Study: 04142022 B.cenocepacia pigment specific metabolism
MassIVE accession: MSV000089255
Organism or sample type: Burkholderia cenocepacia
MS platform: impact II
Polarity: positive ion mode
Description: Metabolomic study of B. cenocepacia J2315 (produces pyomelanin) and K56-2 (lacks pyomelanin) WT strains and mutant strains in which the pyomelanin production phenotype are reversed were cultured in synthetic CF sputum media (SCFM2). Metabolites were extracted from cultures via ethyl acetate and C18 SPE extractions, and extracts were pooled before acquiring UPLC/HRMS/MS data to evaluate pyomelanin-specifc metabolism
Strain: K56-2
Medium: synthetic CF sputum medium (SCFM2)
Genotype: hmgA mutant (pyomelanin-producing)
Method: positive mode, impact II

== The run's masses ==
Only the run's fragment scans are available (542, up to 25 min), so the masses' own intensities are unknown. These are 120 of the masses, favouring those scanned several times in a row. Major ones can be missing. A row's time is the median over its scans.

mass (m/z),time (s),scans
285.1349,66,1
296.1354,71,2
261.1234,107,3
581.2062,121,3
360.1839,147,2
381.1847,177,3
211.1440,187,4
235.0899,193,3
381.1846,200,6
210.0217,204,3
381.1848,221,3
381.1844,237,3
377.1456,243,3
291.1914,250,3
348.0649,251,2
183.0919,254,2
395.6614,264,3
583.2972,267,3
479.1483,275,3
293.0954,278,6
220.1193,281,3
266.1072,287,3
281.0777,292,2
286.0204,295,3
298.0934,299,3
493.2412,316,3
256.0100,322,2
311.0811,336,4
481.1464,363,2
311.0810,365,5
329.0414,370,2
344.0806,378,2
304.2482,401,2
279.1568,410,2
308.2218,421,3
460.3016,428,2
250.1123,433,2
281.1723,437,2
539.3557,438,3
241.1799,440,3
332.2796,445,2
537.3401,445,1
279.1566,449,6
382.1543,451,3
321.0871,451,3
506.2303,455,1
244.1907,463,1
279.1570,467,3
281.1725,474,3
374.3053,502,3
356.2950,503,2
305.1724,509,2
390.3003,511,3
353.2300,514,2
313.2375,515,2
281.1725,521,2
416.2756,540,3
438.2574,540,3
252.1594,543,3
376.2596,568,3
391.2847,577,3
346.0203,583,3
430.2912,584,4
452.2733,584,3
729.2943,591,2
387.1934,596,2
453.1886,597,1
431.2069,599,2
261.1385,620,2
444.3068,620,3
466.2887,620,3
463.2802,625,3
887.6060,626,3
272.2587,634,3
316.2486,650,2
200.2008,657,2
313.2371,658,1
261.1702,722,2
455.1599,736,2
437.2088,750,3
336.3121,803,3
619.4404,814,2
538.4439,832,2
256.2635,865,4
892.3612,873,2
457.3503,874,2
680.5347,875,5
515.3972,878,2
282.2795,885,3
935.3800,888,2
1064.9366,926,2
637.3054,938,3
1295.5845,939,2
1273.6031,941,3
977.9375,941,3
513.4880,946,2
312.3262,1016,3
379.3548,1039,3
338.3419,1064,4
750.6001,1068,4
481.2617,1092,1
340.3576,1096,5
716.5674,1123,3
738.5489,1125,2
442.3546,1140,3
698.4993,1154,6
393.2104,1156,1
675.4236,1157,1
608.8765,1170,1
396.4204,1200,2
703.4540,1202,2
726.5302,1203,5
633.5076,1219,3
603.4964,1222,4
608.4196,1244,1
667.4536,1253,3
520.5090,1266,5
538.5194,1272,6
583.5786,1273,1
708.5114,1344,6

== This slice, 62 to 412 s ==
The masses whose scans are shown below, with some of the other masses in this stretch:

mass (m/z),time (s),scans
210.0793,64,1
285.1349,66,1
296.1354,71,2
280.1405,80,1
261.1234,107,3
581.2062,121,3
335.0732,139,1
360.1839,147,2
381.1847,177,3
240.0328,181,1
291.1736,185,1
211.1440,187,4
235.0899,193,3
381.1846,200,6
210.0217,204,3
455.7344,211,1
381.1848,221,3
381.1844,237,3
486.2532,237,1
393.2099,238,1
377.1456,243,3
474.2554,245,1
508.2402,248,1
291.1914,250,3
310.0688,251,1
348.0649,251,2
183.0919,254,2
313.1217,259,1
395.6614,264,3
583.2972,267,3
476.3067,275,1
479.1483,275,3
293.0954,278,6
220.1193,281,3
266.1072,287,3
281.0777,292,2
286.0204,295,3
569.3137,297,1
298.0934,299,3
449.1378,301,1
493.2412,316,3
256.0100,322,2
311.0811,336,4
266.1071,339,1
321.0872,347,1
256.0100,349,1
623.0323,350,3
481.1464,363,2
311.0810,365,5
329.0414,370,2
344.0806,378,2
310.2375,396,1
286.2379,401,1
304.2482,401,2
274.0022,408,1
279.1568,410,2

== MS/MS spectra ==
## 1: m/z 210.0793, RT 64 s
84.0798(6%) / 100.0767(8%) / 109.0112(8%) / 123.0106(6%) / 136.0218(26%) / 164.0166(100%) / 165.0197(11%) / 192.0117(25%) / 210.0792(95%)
Assigned product ions: 123.0106 C3H7O3S+, 109.0112 C6H5S+, 84.0798 C5H10N+. Composition C7H16NO4S+; not identified further.

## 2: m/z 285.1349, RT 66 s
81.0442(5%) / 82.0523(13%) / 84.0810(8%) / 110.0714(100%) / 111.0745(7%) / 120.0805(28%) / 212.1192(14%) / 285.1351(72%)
Assigned ions: 120.0805 C8H10N+, 110.0714 C5H8N3+, 84.0810 C5H10N+. [M+H]+ of C15H16N4O2; a weak lead is CYCLO(-HIS-PHE), O=C1NC(Cc2cnc[nH]2)C(=O)NC1Cc1ccccc1 or something close to it.

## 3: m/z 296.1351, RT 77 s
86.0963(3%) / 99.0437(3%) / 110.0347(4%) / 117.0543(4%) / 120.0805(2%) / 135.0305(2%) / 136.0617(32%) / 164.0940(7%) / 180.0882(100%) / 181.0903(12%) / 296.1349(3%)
Assigned product ions: 180.0882 C7H10N5O+, 136.0617 C5H6N5+, 110.0347 C4H4N3O+. C12H18N5O4+; most likely C12H17N5O4 as [M+H]+. No structure assigned.

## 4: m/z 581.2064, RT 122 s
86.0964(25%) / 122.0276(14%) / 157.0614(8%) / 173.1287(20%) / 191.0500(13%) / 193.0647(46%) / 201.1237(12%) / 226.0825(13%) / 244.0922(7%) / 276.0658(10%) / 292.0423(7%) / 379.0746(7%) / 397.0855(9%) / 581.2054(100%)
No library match. Formula: undetermined. Low-mass fragments fit 173.1287 C8H17N2O2+, 86.0964 C5H12N+. Possible markers: 86.0964 (leucine or isoleucine immonium).

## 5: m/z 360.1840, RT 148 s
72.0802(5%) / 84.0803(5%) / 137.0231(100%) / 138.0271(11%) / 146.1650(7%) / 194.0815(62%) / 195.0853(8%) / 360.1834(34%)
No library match. Ranked ion formulas (unconfirmed): C17H30NO5S+, score 0.28. Low-mass fragments fit 146.1650 C7H20N3+.

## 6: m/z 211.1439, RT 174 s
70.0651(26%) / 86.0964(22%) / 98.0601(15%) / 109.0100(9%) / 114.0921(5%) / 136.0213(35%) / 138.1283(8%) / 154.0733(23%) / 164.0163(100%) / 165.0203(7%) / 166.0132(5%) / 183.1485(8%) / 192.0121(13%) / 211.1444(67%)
Composition C11H19N2O2+; not identified further.

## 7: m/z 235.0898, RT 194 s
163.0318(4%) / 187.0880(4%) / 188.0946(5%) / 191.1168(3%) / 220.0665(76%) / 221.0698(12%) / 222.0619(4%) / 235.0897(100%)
Assigned ions: 191.1168 C11H15N2O+, 163.0318 C8H7N2S+. C12H15N2OS+; most likely C12H14N2OS as [M+H]+. No structure assigned.

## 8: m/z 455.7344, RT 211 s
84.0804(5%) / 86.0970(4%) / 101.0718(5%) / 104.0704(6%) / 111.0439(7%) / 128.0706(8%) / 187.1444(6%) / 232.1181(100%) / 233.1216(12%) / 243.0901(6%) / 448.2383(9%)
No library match. Formula: undetermined. Low-mass fragments fit 128.0706 C6H10NO2+, 111.0439 C6H7O2+, 104.0704 C4H10NO2+.

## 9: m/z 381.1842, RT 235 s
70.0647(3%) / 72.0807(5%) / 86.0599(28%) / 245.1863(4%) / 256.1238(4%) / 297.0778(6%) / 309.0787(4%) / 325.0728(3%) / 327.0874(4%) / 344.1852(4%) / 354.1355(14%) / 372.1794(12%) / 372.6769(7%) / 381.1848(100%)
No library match. Formula: undetermined. Low-mass fragments fit 86.0599 C4H8NO+, 72.0807 C4H10N+, 70.0647 C4H8N+.

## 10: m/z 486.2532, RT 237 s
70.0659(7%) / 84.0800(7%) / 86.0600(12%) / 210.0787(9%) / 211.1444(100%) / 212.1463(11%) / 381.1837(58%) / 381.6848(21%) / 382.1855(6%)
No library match. Formula: undetermined. Low-mass fragments fit 86.0600 C4H8NO+.

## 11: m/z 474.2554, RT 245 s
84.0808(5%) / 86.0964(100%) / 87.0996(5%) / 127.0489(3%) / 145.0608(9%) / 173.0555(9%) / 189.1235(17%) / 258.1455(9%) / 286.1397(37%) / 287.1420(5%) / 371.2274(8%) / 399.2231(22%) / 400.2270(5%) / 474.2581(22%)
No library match. Formula: undetermined. Mass differences fit C2H5NO2 to 399.2231. Low-mass fragments fit 173.0555 C6H9N2O4+, 145.0608 C5H9N2O3+, 86.0964 C5H12N+, 84.0808 C5H10N+. Possible markers: 86.0964 (leucine or isoleucine immonium).

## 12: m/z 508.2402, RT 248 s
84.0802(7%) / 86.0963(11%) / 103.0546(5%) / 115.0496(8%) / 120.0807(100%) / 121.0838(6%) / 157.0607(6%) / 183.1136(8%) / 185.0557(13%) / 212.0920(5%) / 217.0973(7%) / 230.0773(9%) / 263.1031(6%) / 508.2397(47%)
Peaks explained: 230.0773 C8H12N3O5+, 185.0557 C7H9N2O4+, 120.0807 C8H10N+, 86.0963 C5H12N+. C23H34N5O8+; most likely C23H33N5O8 as [M+H]+. No structure assigned.
Chance of each structure for C23H33N5O8 [M+H]+: Asn-Leu-Phe-Asp, CC(C)CC(NC(=O)C(N)CC(N)=O)C(=O)NC(Cc1ccccc1)C(=O)NC(CC(=O)O)C(=O)O, p=9%; CCC(C)C(NC(=O)C(CC(N)=O)NC(=O)C(CC(=O)O)NC(=O)C(N)Cc1ccccc1)C(=O)O (in silico), p=3%; not listed, p=88%

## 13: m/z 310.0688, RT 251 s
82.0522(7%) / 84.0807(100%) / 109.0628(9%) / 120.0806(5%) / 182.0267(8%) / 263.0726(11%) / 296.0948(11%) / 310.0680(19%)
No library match. Ranked ion formulas (unconfirmed): C21H12NS+, score 0.14. Low-mass fragments fit 120.0806 C8H10N+, 84.0807 C5H10N+. Possible markers: 84.0807 (lysine or pipecolate immonium).

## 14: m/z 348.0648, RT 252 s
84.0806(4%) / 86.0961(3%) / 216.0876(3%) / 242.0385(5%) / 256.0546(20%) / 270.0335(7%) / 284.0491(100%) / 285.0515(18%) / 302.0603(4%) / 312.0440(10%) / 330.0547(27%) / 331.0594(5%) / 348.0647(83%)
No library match. Formula: undetermined. Mass differences fit H2O to 330.0547, CH2O2 + H2O to 284.0491.

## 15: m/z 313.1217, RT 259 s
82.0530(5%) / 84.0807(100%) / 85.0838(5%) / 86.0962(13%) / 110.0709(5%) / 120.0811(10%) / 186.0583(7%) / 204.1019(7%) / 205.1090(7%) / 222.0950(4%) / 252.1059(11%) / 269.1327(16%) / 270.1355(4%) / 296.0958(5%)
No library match. Ranked ion formulas (unconfirmed): C14H21N2O4S+, score 0.67; C17H18ClN4+, score 0.32. If right, neutral C14H20N2O4S, [M+H]+. If C14H21N2O4S+: fragments: 252.1059 C13H18NO2S+, 86.0962 C5H12N+, 84.0807 C5H10N+. Mass differences fit CO2 to 269.1327.

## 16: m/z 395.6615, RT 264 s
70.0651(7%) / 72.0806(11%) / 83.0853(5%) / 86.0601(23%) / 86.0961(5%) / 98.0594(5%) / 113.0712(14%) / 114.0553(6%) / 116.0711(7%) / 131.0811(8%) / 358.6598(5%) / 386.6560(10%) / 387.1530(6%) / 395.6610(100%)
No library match. Formula: undetermined. Low-mass fragments fit 131.0811 C5H11N2O2+, 113.0712 C5H9N2O+, 86.0601 C4H8NO+, 72.0806 C4H10N+, 70.0651 C4H8N+. Possible markers: 70.0651 (proline immonium).

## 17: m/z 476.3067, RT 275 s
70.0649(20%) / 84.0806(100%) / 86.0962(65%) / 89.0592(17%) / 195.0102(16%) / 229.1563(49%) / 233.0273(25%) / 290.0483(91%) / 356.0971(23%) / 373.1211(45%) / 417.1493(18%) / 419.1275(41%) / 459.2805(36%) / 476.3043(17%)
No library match. Formula: undetermined. Mass differences fit NH3 to 459.2805. Low-mass fragments fit 89.0592 C4H9O2+, 86.0962 C5H12N+, 84.0806 C5H10N+, 70.0649 C4H8N+. Possible markers: 89.0592 (polyethylene glycol unit), 86.0962 (leucine or isoleucine immonium), 84.0806 (lysine or pipecolate immonium).

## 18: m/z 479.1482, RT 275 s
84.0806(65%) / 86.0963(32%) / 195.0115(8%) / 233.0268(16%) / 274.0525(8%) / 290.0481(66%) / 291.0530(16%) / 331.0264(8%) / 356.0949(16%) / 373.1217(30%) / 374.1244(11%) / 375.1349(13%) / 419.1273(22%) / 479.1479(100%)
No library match. Formula: undetermined. Mass differences fit C2H4O2 to 419.1273. Low-mass fragments fit 86.0963 C5H12N+, 84.0806 C5H10N+. Possible markers: 86.0963 (leucine or isoleucine immonium), 84.0806 (lysine or pipecolate immonium).

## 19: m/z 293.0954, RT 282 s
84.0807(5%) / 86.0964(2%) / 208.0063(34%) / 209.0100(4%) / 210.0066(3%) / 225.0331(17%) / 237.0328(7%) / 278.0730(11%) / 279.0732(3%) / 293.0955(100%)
Fragments: 237.0328 C10H9N2O3S+, 225.0331 C9H9N2O3S+, 208.0063 C9H6NO3S+, 84.0807 C5H10N+. Ion formula probably C14H17N2O3S+.

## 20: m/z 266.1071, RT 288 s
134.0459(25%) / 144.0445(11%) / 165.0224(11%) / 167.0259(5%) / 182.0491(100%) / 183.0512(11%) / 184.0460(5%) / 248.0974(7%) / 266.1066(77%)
Fragment formulas: 182.0491 C6H8N5S+, 165.0224 C6H5N4S+, 144.0445 C9H6NO+, 134.0459 C5H4N5+. Likely CSc1nc(NCC=C(C)CO)c2[nH]cnc2n1 (C11H15N5OS, [M+H]+). Class: Imidazopyrimidines.
Chance of each structure for C11H15N5OS [M+H]+: CSc1nc(NCC=C(C)CO)c2[nH]cnc2n1, p=73%; not listed, p=27%

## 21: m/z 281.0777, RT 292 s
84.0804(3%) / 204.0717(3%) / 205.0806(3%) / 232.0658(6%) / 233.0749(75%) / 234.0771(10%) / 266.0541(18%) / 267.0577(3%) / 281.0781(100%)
Ion formula probably C13H17N2OS2+. This ion alone may not settle the call.

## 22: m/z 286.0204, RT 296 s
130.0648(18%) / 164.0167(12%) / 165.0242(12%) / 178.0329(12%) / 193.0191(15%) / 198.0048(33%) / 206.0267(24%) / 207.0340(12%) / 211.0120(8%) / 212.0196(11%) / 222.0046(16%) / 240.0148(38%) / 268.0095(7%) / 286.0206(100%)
Assigned ions: 240.0148 C10H10NO2S2+, 198.0048 C8H8NOS2+. C11H12NO4S2+; most likely C11H11NO4S2 as [M+H]+. No structure assigned.

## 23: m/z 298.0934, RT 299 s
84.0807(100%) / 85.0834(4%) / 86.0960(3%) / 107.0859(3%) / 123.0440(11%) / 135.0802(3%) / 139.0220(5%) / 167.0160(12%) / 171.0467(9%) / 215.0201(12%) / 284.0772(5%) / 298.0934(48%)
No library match. Ranked ion formulas (unconfirmed): C14H20NO2S2+, score 0.26. Low-mass fragments fit 123.0440 C7H7O2+, 84.0807 C5H10N+. Possible markers: 84.0807 (lysine or pipecolate immonium).

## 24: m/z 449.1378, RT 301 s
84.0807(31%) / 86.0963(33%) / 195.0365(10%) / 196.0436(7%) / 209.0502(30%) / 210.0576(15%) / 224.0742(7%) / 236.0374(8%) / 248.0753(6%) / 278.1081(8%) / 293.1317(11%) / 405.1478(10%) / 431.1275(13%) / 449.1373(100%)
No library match. Formula: undetermined. Mass differences fit H2O to 431.1275, CO2 to 405.1478. Low-mass fragments fit 86.0963 C5H12N+, 84.0807 C5H10N+. Possible markers: 86.0963 (leucine or isoleucine immonium), 84.0807 (lysine or pipecolate immonium).

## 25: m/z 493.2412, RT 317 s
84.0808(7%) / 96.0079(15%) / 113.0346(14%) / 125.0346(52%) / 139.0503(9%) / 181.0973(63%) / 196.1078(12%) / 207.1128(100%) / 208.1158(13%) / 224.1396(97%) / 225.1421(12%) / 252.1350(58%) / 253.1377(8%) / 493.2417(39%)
Assigned ions: 224.1396 C11H18N3O2+, 207.1128 C11H15N2O2+. Ion formula probably C22H33N6O7+.

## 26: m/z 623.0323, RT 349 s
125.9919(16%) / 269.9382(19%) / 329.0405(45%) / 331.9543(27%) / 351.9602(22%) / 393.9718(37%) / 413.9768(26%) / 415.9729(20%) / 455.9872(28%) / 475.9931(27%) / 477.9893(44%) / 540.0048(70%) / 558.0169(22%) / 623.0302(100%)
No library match. Formula: undetermined.

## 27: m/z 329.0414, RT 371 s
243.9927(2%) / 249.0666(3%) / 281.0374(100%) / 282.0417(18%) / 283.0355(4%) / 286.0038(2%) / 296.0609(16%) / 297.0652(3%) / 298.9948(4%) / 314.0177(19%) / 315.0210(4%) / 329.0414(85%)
Ion formula probably C16H13N2O2S2+.

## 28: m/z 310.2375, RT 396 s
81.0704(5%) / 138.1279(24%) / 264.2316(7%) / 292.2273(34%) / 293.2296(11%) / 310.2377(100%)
Assigned product ions: 292.2273 C18H30NO2+, 264.2316 C17H30NO+, 138.1279 C9H16N+, 81.0704 C6H9+. C18H32NO3+; most likely C18H31NO3 as [M+H]+. No structure assigned.

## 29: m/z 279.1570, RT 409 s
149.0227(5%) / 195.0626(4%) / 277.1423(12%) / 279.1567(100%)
C14H24NaO4+; most likely C14H24O4 as [M+Na]+. No structure assigned.

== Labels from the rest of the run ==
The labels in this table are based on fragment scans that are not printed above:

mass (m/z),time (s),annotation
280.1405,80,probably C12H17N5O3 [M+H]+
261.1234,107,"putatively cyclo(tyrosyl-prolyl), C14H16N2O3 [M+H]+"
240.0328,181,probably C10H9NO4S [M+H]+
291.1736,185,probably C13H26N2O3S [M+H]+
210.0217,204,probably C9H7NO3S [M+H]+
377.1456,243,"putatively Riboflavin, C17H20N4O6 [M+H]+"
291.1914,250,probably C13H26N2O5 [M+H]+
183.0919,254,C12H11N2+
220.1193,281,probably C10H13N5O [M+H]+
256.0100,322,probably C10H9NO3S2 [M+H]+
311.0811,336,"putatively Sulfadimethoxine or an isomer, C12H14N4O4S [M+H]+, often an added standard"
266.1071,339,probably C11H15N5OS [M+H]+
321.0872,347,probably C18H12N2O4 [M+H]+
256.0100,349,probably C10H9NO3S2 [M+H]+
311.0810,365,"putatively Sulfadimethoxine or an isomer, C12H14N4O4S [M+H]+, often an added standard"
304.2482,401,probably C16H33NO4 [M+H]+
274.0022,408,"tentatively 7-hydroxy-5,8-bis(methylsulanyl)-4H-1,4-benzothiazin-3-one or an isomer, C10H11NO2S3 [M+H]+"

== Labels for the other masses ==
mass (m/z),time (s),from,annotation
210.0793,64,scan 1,probably C7H16NO4S+
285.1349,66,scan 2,"tentatively CYCLO(-HIS-PHE) or an isomer, C15H16N4O2 [M+H]+"
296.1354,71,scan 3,probably C12H17N5O4 [M+H]+
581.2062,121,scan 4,unknown
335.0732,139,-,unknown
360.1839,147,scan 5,unknown
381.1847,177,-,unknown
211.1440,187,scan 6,probably C11H19N2O2+
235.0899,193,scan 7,probably C12H14N2OS [M+H]+
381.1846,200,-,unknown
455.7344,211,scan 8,unknown
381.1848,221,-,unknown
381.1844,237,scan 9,unknown
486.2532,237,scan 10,unknown
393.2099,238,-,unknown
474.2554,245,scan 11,unknown
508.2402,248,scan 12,probably C23H33N5O8 [M+H]+
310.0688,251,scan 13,unknown
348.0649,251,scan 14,unknown
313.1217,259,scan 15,unknown
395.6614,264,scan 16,unknown
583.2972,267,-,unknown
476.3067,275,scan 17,unknown
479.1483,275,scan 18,unknown
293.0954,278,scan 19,tentatively C14H17N2O3S+
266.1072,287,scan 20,"likely CSc1nc(NCC=C(C)CO)c2[nH]cnc2n1, C11H15N5OS [M+H]+"
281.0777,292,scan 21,tentatively C13H17N2OS2+
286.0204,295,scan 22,probably C11H11NO4S2 [M+H]+
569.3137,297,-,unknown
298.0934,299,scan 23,unknown
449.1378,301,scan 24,unknown
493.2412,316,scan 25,tentatively C22H33N6O7+
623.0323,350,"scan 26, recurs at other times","unknown (perhaps background, or a peak's tail)"
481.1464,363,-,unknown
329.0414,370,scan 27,tentatively C16H13N2O2S2+
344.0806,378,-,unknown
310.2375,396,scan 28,probably C18H31NO3 [M+H]+
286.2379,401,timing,probably [M+H-H2O]+ of the molecule that gives 304.2482 (C16H33NO4)
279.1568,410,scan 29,probably C14H24O4 [M+Na]+

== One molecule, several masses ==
- At 401 s, 2 masses probably come from one molecule, C16H33NO4: 304.2482 [M+H]+ and 286.2379 [M+H-H2O]+.